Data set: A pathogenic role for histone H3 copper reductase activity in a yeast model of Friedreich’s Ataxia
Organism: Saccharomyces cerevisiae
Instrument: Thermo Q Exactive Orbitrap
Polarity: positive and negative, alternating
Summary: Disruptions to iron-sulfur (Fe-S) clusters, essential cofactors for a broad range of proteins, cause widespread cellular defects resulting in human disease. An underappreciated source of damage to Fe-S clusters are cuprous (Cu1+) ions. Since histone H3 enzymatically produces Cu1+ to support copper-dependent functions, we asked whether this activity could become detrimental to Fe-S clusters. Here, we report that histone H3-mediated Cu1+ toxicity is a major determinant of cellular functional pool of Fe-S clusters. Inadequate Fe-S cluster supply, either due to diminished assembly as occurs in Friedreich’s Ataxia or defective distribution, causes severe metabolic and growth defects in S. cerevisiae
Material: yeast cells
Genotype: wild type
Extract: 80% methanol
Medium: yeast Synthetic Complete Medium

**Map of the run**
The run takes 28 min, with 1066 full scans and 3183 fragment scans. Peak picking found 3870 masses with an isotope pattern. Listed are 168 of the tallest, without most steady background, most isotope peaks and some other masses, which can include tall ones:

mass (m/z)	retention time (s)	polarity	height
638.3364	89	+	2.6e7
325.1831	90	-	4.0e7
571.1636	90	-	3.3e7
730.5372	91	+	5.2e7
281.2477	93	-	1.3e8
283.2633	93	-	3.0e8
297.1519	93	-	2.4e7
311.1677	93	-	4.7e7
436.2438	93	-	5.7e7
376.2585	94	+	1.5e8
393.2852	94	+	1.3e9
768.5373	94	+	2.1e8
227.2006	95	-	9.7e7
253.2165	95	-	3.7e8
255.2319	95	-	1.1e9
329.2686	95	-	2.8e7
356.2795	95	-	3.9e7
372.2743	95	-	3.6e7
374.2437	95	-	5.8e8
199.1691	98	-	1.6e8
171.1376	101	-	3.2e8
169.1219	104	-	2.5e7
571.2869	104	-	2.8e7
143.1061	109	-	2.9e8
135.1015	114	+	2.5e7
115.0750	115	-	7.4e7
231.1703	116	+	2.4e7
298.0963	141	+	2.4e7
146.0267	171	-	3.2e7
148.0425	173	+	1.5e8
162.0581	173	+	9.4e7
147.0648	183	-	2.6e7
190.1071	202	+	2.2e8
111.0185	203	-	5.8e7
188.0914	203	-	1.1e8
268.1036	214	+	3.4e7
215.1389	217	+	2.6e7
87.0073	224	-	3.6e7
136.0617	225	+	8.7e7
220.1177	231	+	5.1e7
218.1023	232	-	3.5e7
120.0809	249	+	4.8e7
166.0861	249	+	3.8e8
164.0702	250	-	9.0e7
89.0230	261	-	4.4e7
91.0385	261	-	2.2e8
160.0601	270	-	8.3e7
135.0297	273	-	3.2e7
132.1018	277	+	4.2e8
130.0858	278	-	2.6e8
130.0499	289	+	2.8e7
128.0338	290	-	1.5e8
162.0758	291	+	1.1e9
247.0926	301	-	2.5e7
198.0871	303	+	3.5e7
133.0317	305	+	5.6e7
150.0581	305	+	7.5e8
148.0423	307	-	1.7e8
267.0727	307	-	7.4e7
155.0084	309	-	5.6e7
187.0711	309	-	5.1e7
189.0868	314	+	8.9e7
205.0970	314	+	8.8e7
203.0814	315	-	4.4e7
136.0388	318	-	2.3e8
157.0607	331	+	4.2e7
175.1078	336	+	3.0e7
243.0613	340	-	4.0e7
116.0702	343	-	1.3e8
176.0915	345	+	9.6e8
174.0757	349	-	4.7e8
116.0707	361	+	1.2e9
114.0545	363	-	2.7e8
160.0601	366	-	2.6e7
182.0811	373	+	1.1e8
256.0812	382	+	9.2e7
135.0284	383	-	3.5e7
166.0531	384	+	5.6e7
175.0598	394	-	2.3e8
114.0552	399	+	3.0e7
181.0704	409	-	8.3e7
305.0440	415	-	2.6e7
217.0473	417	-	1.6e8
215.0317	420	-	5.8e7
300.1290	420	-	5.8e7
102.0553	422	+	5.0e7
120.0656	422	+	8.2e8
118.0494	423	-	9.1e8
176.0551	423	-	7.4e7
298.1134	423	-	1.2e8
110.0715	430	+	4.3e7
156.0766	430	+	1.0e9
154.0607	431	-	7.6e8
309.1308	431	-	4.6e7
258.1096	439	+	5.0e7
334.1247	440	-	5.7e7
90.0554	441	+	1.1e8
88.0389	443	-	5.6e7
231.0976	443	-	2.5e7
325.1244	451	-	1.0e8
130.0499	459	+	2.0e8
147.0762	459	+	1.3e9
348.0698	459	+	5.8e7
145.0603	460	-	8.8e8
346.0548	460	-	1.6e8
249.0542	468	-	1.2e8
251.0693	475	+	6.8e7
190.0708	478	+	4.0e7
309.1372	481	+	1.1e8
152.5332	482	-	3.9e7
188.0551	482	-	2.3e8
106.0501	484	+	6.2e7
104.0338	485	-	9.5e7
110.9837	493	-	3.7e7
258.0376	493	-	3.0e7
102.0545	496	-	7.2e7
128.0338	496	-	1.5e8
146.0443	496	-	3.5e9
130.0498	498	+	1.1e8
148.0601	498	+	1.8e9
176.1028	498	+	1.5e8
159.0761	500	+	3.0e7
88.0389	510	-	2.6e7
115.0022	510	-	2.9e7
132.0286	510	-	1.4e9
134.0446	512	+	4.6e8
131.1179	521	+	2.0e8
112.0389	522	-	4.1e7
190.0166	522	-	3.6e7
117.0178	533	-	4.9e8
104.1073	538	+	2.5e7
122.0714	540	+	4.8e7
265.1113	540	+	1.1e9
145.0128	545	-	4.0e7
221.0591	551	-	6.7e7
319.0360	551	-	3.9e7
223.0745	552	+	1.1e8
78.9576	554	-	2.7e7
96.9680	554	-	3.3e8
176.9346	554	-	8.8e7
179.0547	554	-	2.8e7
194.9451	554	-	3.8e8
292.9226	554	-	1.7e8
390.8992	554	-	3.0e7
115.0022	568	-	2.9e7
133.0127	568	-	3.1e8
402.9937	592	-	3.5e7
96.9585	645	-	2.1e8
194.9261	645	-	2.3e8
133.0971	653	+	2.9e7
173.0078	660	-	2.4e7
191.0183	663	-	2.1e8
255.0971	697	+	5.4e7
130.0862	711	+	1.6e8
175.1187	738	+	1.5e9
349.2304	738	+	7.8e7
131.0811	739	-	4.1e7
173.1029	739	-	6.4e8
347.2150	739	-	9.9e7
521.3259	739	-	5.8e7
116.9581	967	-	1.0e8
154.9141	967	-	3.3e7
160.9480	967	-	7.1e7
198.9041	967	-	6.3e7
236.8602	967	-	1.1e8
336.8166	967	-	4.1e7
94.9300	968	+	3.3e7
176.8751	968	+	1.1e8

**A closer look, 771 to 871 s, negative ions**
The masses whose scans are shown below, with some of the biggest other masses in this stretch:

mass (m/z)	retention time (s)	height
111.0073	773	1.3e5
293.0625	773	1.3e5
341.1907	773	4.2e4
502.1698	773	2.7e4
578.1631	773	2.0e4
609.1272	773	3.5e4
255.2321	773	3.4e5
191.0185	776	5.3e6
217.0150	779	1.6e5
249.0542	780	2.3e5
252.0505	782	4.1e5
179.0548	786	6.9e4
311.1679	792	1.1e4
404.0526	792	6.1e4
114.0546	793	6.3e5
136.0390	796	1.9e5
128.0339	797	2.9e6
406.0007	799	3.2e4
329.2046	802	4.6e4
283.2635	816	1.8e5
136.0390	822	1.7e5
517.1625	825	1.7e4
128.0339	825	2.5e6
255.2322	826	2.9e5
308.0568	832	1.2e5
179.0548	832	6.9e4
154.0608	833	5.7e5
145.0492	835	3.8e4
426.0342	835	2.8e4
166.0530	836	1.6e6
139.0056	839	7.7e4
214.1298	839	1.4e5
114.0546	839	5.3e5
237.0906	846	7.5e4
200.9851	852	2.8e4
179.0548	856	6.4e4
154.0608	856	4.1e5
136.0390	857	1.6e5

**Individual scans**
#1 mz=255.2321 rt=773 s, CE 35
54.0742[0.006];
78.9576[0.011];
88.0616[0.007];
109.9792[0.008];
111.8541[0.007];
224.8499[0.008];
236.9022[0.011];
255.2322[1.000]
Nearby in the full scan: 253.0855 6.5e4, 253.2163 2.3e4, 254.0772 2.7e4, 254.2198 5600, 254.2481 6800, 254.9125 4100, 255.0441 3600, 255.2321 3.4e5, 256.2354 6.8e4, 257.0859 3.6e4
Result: Ion formula probably C16H31O2-.

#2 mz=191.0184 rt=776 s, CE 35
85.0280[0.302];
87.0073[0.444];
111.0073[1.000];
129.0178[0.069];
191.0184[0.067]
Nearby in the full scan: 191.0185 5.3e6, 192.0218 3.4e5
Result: Ion formula probably C6H7O7-. The call may need more than this one scan.

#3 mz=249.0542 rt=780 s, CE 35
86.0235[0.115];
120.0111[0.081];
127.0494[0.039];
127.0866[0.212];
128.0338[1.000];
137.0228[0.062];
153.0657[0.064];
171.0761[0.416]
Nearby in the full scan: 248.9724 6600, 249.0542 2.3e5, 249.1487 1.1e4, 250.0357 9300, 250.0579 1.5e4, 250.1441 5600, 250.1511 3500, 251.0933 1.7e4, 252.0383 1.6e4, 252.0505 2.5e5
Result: [M-H]- of gamma-Glutamylcysteine (C8H14N2O5S); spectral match. NC(CCC(O)=NC(CS)C(=O)O)C(=O)O. Class: Organic acids and derivatives / Carboxylic acids and derivatives.
Fragment ions: 86.0235 = C3H4NO2- | 120.0111 = C3H6NO2S- | 127.0866 = C6H11N2O- | 171.0761 = C7H11N2O3-

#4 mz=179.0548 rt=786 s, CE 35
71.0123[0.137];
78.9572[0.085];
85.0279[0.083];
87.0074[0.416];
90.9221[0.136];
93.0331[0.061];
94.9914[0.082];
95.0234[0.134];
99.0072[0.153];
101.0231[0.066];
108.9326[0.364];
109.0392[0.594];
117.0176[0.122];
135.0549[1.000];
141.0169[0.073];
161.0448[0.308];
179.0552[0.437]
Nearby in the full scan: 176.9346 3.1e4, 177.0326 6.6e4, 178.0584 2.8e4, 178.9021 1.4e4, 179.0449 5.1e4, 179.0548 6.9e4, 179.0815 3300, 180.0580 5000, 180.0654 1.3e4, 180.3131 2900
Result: Ion formula C6H11O6-; adduct and structure open. Much of the strong signal is not assigned to this ion. The spectrum may be mixed.

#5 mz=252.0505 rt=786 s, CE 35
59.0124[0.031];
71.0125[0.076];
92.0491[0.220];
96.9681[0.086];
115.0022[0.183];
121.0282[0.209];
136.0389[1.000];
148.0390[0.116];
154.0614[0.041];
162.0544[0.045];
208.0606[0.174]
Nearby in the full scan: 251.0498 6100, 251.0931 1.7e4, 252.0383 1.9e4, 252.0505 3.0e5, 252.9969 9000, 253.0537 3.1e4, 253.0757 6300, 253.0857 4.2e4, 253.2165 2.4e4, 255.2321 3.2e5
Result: Ion C11H10NO6-, likely [M-H]- of C11H11NO6; structure open.

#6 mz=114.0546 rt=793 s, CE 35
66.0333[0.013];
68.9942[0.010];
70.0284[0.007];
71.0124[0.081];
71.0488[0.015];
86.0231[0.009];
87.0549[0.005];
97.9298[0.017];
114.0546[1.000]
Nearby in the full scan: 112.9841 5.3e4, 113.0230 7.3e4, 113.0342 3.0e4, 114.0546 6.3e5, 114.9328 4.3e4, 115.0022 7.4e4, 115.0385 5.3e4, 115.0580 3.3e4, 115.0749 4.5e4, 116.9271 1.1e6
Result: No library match. No formula scored well. Losses from the precursor: C2H4 to 86.0231, HNCO to 71.0488.

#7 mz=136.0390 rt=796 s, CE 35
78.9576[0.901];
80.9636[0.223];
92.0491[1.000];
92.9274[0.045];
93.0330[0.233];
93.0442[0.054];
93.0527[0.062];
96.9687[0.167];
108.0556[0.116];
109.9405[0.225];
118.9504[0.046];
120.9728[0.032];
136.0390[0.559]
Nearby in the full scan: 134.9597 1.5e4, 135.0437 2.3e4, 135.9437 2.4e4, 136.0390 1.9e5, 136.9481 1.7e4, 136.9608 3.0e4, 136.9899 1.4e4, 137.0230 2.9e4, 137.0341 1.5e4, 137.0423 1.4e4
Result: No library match. No formula scored well. Losses from the precursor: HNCO to 93.0330, CO2 to 92.0491.

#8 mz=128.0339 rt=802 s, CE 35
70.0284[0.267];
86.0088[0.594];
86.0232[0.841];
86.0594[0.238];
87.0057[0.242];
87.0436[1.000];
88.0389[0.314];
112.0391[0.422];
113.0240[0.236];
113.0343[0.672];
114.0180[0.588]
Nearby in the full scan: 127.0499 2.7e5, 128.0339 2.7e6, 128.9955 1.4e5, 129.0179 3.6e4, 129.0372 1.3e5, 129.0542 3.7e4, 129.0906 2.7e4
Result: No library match. No formula scored well. Losses from the precursor: C2H2O to 86.0232. Low-mass fragments fit 113.0240 C5H5O3-. Often a marker: 113.0240 (hexuronic acid or hexose fragment); isomers are possible.

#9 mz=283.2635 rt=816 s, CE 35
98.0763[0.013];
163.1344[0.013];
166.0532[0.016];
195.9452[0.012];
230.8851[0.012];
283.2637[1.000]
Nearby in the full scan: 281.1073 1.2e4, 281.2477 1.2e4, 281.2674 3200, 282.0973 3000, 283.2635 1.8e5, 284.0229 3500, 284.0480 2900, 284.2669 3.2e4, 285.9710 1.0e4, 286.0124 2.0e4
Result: Ion formula probably C18H35O2-.

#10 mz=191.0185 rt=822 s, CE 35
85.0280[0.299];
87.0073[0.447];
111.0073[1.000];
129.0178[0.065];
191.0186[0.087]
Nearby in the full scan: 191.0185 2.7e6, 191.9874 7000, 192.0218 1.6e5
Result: Ion formula probably C6H7O7-. The call may need more than this one scan.

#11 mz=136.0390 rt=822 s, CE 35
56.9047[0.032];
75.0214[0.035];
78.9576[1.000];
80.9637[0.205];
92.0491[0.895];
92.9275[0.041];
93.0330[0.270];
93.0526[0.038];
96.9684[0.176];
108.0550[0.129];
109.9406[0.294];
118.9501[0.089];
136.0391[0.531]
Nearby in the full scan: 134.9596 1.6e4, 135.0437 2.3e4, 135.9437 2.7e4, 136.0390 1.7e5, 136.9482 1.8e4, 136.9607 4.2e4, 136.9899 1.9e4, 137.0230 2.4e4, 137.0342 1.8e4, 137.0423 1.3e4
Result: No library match. No formula scored well. Losses from the precursor: HNCO to 93.0330, CO2 to 92.0491.

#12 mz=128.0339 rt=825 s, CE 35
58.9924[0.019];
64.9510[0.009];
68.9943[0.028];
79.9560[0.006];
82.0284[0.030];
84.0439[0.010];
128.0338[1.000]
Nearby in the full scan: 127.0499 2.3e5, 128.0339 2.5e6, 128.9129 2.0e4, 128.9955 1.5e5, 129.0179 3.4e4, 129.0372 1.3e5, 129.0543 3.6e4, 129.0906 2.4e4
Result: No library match. No formula scored well. Losses from the precursor: CO2 to 84.0439, CH2O2 to 82.0284.

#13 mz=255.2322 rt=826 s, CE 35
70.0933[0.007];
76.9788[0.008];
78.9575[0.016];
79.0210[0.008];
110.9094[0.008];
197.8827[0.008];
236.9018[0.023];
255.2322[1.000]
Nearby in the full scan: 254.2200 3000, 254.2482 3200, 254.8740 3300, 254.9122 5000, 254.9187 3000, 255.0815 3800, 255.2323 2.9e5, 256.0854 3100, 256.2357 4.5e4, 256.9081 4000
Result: Ion formula probably C16H31O2-.

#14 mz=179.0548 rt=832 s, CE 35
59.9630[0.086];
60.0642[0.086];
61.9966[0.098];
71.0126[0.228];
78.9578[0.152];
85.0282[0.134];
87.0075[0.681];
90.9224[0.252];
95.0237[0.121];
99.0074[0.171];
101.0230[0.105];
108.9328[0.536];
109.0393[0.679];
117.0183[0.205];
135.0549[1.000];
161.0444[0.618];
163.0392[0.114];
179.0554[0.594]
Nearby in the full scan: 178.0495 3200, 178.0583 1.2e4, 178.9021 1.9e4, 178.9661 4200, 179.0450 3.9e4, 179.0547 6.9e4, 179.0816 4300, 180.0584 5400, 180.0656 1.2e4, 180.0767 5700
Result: Ion formula C6H11O6-; adduct and structure open. The spectrum may be mixed.

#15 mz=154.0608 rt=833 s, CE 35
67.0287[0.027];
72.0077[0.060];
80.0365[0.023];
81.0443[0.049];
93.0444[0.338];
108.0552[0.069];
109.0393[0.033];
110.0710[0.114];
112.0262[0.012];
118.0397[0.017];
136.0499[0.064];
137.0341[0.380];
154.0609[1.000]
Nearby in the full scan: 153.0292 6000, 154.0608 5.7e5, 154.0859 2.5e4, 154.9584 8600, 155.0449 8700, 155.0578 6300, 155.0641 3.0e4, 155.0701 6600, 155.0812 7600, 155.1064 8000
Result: Ion formula probably C6H8N3O2-. The call may need more than this one scan.

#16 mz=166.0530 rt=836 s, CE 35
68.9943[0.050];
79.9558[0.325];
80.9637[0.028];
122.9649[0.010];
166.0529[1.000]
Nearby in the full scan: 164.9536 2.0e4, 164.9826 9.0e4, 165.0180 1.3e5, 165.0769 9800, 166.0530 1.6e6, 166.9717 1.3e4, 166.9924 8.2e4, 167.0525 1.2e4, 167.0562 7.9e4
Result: Reads as inorganic or metal-containing ion. This scan alone may not settle the call. Estimated probability 0.78.

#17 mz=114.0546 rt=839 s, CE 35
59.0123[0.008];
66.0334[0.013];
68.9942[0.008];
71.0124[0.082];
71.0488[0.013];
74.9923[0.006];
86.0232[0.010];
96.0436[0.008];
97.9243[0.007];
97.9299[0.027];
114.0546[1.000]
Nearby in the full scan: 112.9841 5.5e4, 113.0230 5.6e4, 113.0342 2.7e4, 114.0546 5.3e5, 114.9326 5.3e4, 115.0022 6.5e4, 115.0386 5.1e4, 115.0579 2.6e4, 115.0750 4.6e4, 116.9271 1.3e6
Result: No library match. No formula scored well. Losses from the precursor: H2O to 96.0436, C2H4 to 86.0232, HNCO to 71.0488.

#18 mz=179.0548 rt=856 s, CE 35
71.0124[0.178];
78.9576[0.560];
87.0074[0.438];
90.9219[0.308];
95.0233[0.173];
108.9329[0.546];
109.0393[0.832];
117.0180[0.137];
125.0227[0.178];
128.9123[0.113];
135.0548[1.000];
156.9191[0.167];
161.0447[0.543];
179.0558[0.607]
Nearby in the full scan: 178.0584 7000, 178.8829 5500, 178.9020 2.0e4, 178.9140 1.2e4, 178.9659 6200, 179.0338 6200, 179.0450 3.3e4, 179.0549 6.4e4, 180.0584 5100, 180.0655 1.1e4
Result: Ion formula C6H11O6-; adduct and structure open. Much of the strong signal is not assigned to this ion. The spectrum may be mixed.

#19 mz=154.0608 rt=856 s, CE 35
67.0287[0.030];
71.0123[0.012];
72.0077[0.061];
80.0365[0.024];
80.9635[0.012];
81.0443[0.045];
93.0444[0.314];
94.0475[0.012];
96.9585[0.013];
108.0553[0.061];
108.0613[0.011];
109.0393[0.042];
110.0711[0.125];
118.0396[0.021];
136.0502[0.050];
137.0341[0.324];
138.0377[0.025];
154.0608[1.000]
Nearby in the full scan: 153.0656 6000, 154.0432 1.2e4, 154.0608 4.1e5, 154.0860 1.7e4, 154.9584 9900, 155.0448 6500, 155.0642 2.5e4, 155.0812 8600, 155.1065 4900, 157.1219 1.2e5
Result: Ion formula probably C6H8N3O2-. The call may need more than this one scan.

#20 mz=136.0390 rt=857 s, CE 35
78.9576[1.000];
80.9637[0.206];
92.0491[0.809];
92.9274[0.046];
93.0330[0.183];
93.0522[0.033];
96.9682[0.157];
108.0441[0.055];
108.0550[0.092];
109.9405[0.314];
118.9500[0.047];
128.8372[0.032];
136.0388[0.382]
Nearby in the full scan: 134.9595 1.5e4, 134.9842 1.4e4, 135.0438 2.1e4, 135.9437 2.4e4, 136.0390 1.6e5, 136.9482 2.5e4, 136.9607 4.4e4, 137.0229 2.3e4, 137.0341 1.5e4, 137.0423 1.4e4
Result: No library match. No formula scored well. Losses from the precursor: HNCO to 93.0330, CO2 to 92.0491.

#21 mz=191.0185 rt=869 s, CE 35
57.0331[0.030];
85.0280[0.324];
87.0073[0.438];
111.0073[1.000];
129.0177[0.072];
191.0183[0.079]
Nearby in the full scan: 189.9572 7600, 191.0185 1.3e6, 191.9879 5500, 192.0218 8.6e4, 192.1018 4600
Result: Ion formula probably C6H7O7-. The call may need more than this one scan.

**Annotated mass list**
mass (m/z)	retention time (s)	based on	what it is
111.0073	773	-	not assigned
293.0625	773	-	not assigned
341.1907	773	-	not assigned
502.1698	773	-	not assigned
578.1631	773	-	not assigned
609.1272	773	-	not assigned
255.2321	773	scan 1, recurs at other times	tentatively C16H31O2- (perhaps background, or a peak's tail)
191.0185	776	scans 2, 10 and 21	tentatively C6H7O7-
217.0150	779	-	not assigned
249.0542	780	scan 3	putatively gamma-Glutamylcysteine, C8H14N2O5S [M-H]-
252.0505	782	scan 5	probably C11H11NO6 [M-H]-
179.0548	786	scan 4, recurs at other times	probably C6H11O6- (the spectrum may be mixed) (perhaps background, or a peak's tail)
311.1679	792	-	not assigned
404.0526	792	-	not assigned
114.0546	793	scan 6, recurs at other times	not assigned (perhaps background, or a peak's tail)
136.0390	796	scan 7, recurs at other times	not assigned (perhaps background, or a peak's tail)
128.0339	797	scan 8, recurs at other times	not assigned (perhaps background, or a peak's tail)
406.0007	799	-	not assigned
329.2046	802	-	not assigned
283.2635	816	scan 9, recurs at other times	tentatively C18H35O2- (perhaps background, or a peak's tail)
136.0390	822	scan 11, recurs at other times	not assigned (perhaps background, or a peak's tail)
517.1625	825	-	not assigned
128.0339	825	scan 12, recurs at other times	not assigned (perhaps background, or a peak's tail)
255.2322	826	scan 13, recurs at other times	tentatively C16H31O2- (perhaps background, or a peak's tail)
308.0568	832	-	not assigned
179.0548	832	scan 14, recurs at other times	probably C6H11O6- (the spectrum may be mixed) (perhaps background, or a peak's tail)
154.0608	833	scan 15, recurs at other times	tentatively C6H8N3O2- (perhaps background, or a peak's tail)
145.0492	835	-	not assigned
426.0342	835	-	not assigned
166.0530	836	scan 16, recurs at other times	probably an inorganic or metal-containing ion (perhaps background, or a peak's tail)
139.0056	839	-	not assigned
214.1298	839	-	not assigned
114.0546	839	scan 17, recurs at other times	not assigned (perhaps background, or a peak's tail)
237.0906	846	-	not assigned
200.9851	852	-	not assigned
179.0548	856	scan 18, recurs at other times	probably C6H11O6- (the spectrum may be mixed) (perhaps background, or a peak's tail)
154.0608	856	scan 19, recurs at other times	tentatively C6H8N3O2- (perhaps background, or a peak's tail)
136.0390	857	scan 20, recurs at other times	not assigned (perhaps background, or a peak's tail)